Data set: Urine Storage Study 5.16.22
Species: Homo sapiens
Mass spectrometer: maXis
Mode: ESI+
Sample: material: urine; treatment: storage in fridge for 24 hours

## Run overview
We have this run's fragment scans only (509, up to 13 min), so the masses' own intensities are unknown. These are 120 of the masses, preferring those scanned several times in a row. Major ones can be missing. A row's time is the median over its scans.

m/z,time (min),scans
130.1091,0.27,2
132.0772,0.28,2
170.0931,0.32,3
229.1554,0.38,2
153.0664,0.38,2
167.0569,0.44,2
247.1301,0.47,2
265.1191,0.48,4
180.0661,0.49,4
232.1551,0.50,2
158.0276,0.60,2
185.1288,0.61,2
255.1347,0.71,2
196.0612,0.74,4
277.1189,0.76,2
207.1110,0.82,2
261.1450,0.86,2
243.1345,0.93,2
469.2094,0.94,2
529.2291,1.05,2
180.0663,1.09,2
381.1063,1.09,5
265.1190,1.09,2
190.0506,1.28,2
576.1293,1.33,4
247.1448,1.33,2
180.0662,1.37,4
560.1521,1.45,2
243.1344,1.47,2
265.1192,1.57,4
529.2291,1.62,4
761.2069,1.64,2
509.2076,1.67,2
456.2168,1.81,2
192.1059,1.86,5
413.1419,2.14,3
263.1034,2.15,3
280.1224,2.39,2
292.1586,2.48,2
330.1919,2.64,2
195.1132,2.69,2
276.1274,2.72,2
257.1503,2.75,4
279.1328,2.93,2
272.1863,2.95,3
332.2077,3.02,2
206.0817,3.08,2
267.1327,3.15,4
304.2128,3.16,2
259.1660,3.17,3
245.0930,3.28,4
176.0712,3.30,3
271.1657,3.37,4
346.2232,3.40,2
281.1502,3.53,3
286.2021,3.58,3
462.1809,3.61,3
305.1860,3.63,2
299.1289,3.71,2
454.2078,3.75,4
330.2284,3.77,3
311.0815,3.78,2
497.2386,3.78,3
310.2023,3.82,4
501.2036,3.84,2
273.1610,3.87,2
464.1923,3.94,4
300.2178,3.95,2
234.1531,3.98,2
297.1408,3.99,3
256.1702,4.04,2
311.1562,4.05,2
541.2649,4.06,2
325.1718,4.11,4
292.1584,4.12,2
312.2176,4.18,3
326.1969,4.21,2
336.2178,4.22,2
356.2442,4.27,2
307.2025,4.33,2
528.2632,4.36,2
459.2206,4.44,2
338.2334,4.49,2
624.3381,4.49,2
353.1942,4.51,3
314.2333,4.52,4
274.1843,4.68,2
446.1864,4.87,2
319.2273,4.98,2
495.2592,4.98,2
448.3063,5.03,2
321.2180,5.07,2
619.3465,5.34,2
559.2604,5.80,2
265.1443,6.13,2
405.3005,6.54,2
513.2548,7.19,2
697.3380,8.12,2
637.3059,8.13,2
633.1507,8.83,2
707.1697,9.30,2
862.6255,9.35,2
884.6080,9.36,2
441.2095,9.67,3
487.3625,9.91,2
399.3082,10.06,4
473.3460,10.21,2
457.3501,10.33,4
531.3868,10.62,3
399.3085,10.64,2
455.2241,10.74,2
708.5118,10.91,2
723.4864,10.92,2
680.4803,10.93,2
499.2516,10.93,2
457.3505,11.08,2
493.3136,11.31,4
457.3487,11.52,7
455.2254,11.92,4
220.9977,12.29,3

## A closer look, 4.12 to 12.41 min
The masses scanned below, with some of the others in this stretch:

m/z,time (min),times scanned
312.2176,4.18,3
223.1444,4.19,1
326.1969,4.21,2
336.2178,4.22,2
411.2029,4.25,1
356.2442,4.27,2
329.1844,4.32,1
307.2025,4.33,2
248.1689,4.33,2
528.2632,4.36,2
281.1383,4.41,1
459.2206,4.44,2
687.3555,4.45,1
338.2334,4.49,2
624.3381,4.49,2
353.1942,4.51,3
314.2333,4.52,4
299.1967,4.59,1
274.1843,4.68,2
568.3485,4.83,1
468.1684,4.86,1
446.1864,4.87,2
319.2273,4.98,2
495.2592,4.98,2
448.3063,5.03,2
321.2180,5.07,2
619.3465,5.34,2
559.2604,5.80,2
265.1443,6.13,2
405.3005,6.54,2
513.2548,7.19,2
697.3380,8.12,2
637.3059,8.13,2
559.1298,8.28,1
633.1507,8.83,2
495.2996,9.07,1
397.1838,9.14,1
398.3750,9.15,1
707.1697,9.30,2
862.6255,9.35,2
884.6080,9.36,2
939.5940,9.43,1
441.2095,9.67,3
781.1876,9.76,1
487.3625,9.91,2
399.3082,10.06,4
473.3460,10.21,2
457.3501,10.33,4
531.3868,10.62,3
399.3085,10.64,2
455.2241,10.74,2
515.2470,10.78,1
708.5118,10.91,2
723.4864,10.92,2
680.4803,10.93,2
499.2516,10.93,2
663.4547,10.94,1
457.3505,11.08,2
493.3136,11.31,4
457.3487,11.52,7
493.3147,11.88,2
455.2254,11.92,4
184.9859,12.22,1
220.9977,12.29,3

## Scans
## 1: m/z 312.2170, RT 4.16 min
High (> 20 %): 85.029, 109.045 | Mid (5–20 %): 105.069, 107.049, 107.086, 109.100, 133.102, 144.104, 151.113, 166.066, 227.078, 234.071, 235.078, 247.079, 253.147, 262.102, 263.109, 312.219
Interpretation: The ion is C17H30NO4+.

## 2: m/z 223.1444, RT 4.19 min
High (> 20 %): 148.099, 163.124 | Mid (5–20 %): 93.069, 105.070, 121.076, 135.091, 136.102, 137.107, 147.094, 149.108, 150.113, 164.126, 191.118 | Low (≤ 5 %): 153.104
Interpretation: The ion is C12H19N2O2+.
Peaks:
  105.070 C8H9+
  121.076 C7H9N2+
  135.091 C8H11N2+ loss of C4H8O2
  137.107 C8H13N2+ loss of C4H6O2
  149.108 C9H13N2+ loss of C3H6O2
  163.124 C10H15N2+ loss of C2H4O2
  191.118 C11H15N2O+ loss of CH4O

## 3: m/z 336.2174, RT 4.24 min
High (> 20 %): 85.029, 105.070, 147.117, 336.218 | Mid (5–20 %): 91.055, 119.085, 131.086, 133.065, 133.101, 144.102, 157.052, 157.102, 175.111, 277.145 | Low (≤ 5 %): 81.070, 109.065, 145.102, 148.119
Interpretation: A weak lead: CAR 12:4, C19H29NO4, [M+H]+.
Peaks:
  85.029 C4H5O2+
  91.055 C7H7+
  105.070 C8H9+
  119.085 C9H11+
  131.086 C10H11+
  133.065 C9H9O+
  133.101 C10H13+
  144.102 C7H14NO2+
  147.117 C11H15+
  157.102 C12H13+
  175.111 C12H15O+
  277.145 C16H21O4+ loss of C3H9N
  336.218 C19H30NO4+ (precursor)

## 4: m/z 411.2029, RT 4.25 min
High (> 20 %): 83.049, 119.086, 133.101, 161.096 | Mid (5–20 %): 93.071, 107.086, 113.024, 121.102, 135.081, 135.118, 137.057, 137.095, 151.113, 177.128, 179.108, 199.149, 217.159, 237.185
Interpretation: Tentative composition C21H31O8+. Another ion of the same compound would help confirm this.
Peaks:
  83.049 C5H7O+
  107.086 C8H11+
  113.024 C5H5O3+
  119.086 C9H11+
  121.102 C9H13+
  133.101 C10H13+
  135.081 C9H11O+
  151.113 C10H15O+
  177.128 C12H17O+
  179.108 C11H15O2+
  199.149 C15H19+
  217.159 C15H21O+
  237.185 C15H25O2+

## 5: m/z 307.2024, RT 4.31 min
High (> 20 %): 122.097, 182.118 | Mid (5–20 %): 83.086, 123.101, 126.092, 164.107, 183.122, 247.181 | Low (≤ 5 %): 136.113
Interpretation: Tentative composition C17H27N2O3+.
Peaks:
  83.086 C6H11+
  122.097 C8H12N+
  126.092 C7H12NO+
  164.107 C10H14NO+
  182.118 C10H16NO2+
  247.181 C15H23N2O+ loss of C2H4O2

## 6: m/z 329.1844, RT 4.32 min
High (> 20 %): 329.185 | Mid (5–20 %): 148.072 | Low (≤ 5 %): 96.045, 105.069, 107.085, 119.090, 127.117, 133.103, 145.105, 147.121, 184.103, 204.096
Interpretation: Tentative composition C17H26N2NaO3+. A better scan would help confirm this.

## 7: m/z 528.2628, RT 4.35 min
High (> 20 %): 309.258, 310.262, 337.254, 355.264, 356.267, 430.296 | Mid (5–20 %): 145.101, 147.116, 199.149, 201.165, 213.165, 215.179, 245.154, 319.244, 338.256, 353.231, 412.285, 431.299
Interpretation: Likely formula C26H41NO8S ([M+H]+, ion C26H42NO8S+). Likely class: Steroids and steroid derivatives.
Structure candidates for C26H41NO8S [M+H]+, most likely first:
  CC(CCC(=O)NCC(=O)O)C1CCC2C3CCC4CC(OS(=O)(=O)O)CCC4(C)C3CC(=O)C12C (in silico): 0.12
  none of these: 0.88
Peaks:
  145.101 C11H13+
  199.149 C15H19+
  201.165 C15H21+
  213.165 C16H21+
  215.179 C16H23+
  245.154 C16H21O2+
  309.258 C23H33+
  319.244 C24H31+
  337.254 C24H33O+
  353.231 C24H33S+
  355.264 C24H35O2+
  412.285 C23H40O6+•
  430.296 C26H40NO4+ loss of H2O4S

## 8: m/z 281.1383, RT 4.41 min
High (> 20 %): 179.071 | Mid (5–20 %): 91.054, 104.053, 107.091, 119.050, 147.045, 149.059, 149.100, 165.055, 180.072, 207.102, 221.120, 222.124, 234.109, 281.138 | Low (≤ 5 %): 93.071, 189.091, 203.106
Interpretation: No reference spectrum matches. Ranked ion formulas (unconfirmed): C15H21O5+, score 0.29. Fragments with one fitting formula: 91.054 C7H7+.

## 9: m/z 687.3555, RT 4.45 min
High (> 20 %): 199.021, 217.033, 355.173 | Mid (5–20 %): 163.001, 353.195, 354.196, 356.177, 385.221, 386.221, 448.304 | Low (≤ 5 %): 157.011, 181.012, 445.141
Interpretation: Tentative composition C32H56NaO14+. Likely class: Organooxygen compounds.
Peaks:
  163.001 C6H4NaO4+
  199.021 C6H8NaO6+
  217.033 C6H10NaO7+
  353.195 C17H30NaO6+
  355.173 C16H28NaO7+
  385.221 C18H34NaO7+

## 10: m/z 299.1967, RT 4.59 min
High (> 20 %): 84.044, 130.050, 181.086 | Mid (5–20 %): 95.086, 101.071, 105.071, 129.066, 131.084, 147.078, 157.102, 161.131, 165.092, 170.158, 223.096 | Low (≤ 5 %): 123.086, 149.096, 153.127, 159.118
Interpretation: Likely formula C15H26N2O4 ([M+H]+, ion C15H27N2O4+).
Peaks:
  84.044 C4H6NO+
  95.086 C7H11+
  101.071 C4H9N2O+
  105.071 C8H9+
  129.066 C5H9N2O2+
  130.050 C5H8NO3+
  147.078 C5H11N2O3+
  149.096 C10H13O+
  157.102 C12H13+
  159.118 C12H15+
  165.092 C10H13O2+
  181.086 C10H13O3+

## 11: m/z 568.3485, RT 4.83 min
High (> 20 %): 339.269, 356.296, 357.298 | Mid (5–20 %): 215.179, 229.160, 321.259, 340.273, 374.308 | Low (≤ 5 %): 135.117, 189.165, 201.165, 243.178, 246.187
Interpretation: Likely formula C30H49NO9 ([M+H]+, ion C30H50NO9+). Likely class: Steroids and steroid derivatives.
Structure candidates for C30H49NO9 [M+H]+, most likely first:
  CC(CCC(N)=O)C1CCC2C3CCC4CC(OC5OC(C(=O)O)C(O)C(O)C5O)CCC4(C)C3CC(O)C12C (in silico): 0.20
  none of these: 0.80
Peaks:
  215.179 C16H23+
  229.160 C16H21O+
  339.269 C24H35O+
  356.296 C24H38NO+
  374.308 C24H40NO2+

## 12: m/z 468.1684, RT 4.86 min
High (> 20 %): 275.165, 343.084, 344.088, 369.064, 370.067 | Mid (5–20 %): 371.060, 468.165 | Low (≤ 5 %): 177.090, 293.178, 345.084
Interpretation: Likely formula C21H27N5O4S ([M+Na]+, ion C21H27N5NaO4S+).
Peaks:
  177.090 C9H14NaO2+
  275.165 C17H23O3+
  343.084 C14H16N4NaO3S+
  369.064 C15H14N4NaO4S+ loss of C6H13N
  468.165 C21H27N5NaO4S+ (precursor)

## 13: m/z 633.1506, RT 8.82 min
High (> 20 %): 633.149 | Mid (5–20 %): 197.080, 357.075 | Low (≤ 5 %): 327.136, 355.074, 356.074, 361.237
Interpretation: Reads as siloxane background ion. A better scan would help confirm this.

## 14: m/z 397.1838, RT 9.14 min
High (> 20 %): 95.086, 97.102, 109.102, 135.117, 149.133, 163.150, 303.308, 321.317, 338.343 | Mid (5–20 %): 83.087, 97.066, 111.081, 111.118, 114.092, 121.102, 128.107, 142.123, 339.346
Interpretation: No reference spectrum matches. No confident formula. Fragments with one fitting formula: 149.133 C11H17+, 142.123 C8H16NO+, 135.117 C10H15+, 128.107 C7H14NO+, 121.102 C9H13+, 114.092 C6H12NO+, 111.081 C7H11O+, 109.102 C8H13+, 97.102 C7H13+, 95.086 C7H11+.

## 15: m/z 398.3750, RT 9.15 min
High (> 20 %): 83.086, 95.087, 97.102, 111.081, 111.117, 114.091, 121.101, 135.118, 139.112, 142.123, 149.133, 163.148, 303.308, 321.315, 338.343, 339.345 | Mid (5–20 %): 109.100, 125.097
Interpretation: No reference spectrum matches. Ranked ion formulas (unconfirmed): C23H48N3O2+, score 0.29. Fragments with one fitting formula: 163.148 C12H19+, 149.133 C11H17+, 142.123 C8H16NO+, 139.112 C9H15O+, 135.118 C10H15+, 114.091 C6H12NO+, 111.117 C8H15+, 111.081 C7H11O+, 97.102 C7H13+, 83.086 C6H11+.

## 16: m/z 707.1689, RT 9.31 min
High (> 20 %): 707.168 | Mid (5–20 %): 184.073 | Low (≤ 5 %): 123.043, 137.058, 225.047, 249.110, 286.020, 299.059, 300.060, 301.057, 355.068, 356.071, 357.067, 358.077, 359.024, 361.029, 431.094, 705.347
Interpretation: Reads as siloxane background ion. A better scan would help confirm this.

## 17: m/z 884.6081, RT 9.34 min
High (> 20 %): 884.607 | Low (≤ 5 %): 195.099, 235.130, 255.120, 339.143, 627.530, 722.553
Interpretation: Tentative composition C46H87NNaO13+.
Peaks:
  195.099 C9H16NaO3+
  235.130 C12H20NaO3+
  339.143 C15H24NaO7+
  884.607 C46H87NNaO13+ (precursor)

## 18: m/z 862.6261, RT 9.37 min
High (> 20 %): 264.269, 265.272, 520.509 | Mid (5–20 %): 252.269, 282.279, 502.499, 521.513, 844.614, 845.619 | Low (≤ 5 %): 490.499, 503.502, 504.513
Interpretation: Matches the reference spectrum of Hex2Cer 18:1;O2/16:0: C46H87NO13, ion [M+H]+.
Peaks:
  252.269 C17H34N+
  264.269 C18H34N+
  282.279 C18H36NO+
  490.499 C33H64NO+
  502.499 C34H64NO+
  520.509 C34H66NO2+
  844.614 C46H86NO12+ loss of H2O

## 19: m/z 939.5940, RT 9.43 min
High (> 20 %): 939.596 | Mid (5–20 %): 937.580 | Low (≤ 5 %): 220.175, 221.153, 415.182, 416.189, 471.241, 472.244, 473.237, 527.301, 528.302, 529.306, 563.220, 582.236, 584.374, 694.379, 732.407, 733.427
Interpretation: Tentative composition C56H84NaO10+. Another ion of the same compound would help confirm this.

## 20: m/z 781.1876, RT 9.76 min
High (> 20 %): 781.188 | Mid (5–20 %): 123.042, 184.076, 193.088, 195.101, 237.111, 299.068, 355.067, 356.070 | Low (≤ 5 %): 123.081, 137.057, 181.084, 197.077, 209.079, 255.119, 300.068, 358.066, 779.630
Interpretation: Reads as siloxane background ion. A better scan would help confirm this.

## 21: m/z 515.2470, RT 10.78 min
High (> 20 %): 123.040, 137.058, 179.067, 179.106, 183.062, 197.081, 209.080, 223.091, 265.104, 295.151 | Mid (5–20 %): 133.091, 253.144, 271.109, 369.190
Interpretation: Tentative composition C21H35N6O9+. The call may need more than this one scan.
Peaks:
  123.040 C2H7N2O4+
  137.058 C6H7N3O+•
  179.067 C5H11N2O5+
  179.106 C9H13N3O+•
  183.062 C4H11N2O6+
  197.081 C10H13O4+
  253.144 C14H21O4+
  271.109 C15H15N2O3+
  369.190 C15H25N6O5+

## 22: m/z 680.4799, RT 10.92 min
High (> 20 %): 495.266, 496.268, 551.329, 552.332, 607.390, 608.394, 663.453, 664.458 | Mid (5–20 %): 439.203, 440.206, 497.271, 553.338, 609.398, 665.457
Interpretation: [M+NH4]+ of C42H63O4P, probably Tris(2,4-di-tert-butylphenyl)phosphate, CC(C)(C)c1ccc(OP(=O)(Oc2ccc(C(C)(C)C)cc2C(C)(C)C)Oc2ccc(C(C)(C)C)cc2C(C)(C)C)c(C(C)(C)C)c1. Likely class: Organic phosphoric acids and derivatives.
Structure candidates for C42H63O4P [M+NH4]+, most likely first:
  Tris(2,4-di-tert-butylphenyl)phosphate, CC(C)(C)c1ccc(OP(=O)(Oc2ccc(C(C)(C)C)cc2C(C)(C)C)Oc2ccc(C(C)(C)C)cc2C(C)(C)C)c(C(C)(C)C)c1: 0.80
  none of these: 0.20
Peaks:
  439.203 C26H32O4P+
  495.266 C30H40O4P+
  551.329 C34H48O4P+
  663.453 C42H64O4P+ loss of NH3

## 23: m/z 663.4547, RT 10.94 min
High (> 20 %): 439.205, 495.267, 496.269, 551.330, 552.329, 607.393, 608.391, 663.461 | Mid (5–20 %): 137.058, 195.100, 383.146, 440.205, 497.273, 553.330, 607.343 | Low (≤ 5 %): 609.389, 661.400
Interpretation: Appears at about the same time as scan 22, and the two masses fit one molecule, C42H63O4P, as [M+NH4]+ there and [M+H]+ here. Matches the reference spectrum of Tris(2,4-di-tert-butylphenyl)phosphate. Formula C42H63O4P, ion [M+H]+, structure CC(C)(C)c1ccc(OP(=O)(Oc2ccc(C(C)(C)C)cc2C(C)(C)C)Oc2ccc(C(C)(C)C)cc2C(C)(C)C)c(C(C)(C)C)c1.
Peaks:
  439.205 C26H32O4P+
  495.267 C30H40O4P+
  551.330 C34H48O4P+
  607.393 C38H56O4P+ loss of C4H8
  663.461 C42H64O4P+ (precursor)

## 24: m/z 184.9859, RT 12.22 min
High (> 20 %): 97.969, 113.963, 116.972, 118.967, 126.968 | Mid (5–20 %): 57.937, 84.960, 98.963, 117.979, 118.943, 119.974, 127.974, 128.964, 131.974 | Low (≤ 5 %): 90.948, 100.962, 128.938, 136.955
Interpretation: Reads as inorganic or metal-containing ion.

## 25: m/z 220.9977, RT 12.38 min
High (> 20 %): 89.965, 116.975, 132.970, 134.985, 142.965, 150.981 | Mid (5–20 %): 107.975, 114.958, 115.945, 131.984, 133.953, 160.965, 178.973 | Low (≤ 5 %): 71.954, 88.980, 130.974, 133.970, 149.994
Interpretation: Reads as inorganic or metal-containing ion.

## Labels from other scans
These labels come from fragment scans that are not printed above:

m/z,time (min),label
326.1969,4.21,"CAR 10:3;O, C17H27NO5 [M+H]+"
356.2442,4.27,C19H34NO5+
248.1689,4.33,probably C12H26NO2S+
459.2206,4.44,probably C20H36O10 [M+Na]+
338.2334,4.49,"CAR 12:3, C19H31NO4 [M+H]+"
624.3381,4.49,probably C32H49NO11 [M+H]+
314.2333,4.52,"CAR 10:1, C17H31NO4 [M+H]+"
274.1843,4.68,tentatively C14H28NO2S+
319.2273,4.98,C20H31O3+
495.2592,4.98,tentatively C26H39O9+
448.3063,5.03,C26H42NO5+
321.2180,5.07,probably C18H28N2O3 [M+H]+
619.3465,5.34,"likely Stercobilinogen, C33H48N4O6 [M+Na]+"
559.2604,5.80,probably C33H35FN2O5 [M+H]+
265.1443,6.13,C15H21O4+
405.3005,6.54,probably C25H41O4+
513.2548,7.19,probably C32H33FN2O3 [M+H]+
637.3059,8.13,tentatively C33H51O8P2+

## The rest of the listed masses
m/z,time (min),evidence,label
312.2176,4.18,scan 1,probably C17H30NO4+
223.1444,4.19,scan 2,C12H19N2O2+
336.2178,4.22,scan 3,"tentatively CAR 12:4, C19H29NO4 [M+H]+"
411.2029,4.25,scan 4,tentatively C21H31O8+
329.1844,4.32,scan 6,tentatively C17H26N2NaO3+
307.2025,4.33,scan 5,tentatively C17H27N2O3+
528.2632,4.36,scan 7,probably C26H41NO8S [M+H]+
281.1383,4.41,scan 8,no label
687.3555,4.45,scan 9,tentatively C32H56NaO14+
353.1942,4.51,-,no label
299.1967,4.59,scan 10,probably C15H26N2O4 [M+H]+
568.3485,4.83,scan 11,probably C30H49NO9 [M+H]+
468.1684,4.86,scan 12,probably C21H27N5O4S [M+Na]+
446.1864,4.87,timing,probably [M+H]+ of the molecule that gives 468.1684 (C21H27N5O4S)
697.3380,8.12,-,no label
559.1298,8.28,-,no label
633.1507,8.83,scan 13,probably a siloxane background ion
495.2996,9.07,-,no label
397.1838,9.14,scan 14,no label
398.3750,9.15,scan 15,no label
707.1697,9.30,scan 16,probably a siloxane background ion
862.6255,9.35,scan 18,"putatively Hex2Cer 18:1;O2/16:0, C46H87NO13 [M+H]+"
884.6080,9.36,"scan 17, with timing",probably [M+Na]+ of the molecule that gives 862.6255 (putatively Hex2Cer 18:1;O2/16:0)
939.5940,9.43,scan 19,tentatively C56H84NaO10+
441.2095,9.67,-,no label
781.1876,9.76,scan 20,probably a siloxane background ion
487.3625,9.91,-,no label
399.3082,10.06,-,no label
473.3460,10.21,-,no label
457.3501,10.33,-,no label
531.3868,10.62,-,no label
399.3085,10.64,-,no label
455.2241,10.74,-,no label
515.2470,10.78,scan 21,tentatively C21H35N6O9+
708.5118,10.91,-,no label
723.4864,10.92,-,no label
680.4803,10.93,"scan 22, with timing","probably [M+NH4]+ of the molecule that gives 663.4547 (putatively Tris(2,4-di-tert-butylphenyl)phosphate), usually a lab contaminant"
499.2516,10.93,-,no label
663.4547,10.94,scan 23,"putatively Tris(2,4-di-tert-butylphenyl)phosphate, C42H63O4P [M+H]+, usually a lab contaminant"
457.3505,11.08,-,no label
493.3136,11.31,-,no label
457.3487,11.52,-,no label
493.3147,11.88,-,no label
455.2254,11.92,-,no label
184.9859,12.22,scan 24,probably an inorganic or metal-containing ion
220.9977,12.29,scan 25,probably an inorganic or metal-containing ion

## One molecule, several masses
- At 4.86 min, 2 masses probably come from one molecule, C21H27N5O4S: 468.1684 [M+Na]+ and 446.1864 [M+H]+.
- At 9.35 min, 2 masses probably come from one molecule, putatively Hex2Cer 18:1;O2/16:0 (C46H87NO13): 862.6255 [M+H]+ and 884.6080 [M+Na]+.
- At 10.94 min, 2 masses probably come from one molecule, putatively Tris(2,4-di-tert-butylphenyl)phosphate (C42H63O4P), usually a lab contaminant: 663.4547 [M+H]+ and 680.4803 [M+NH4]+.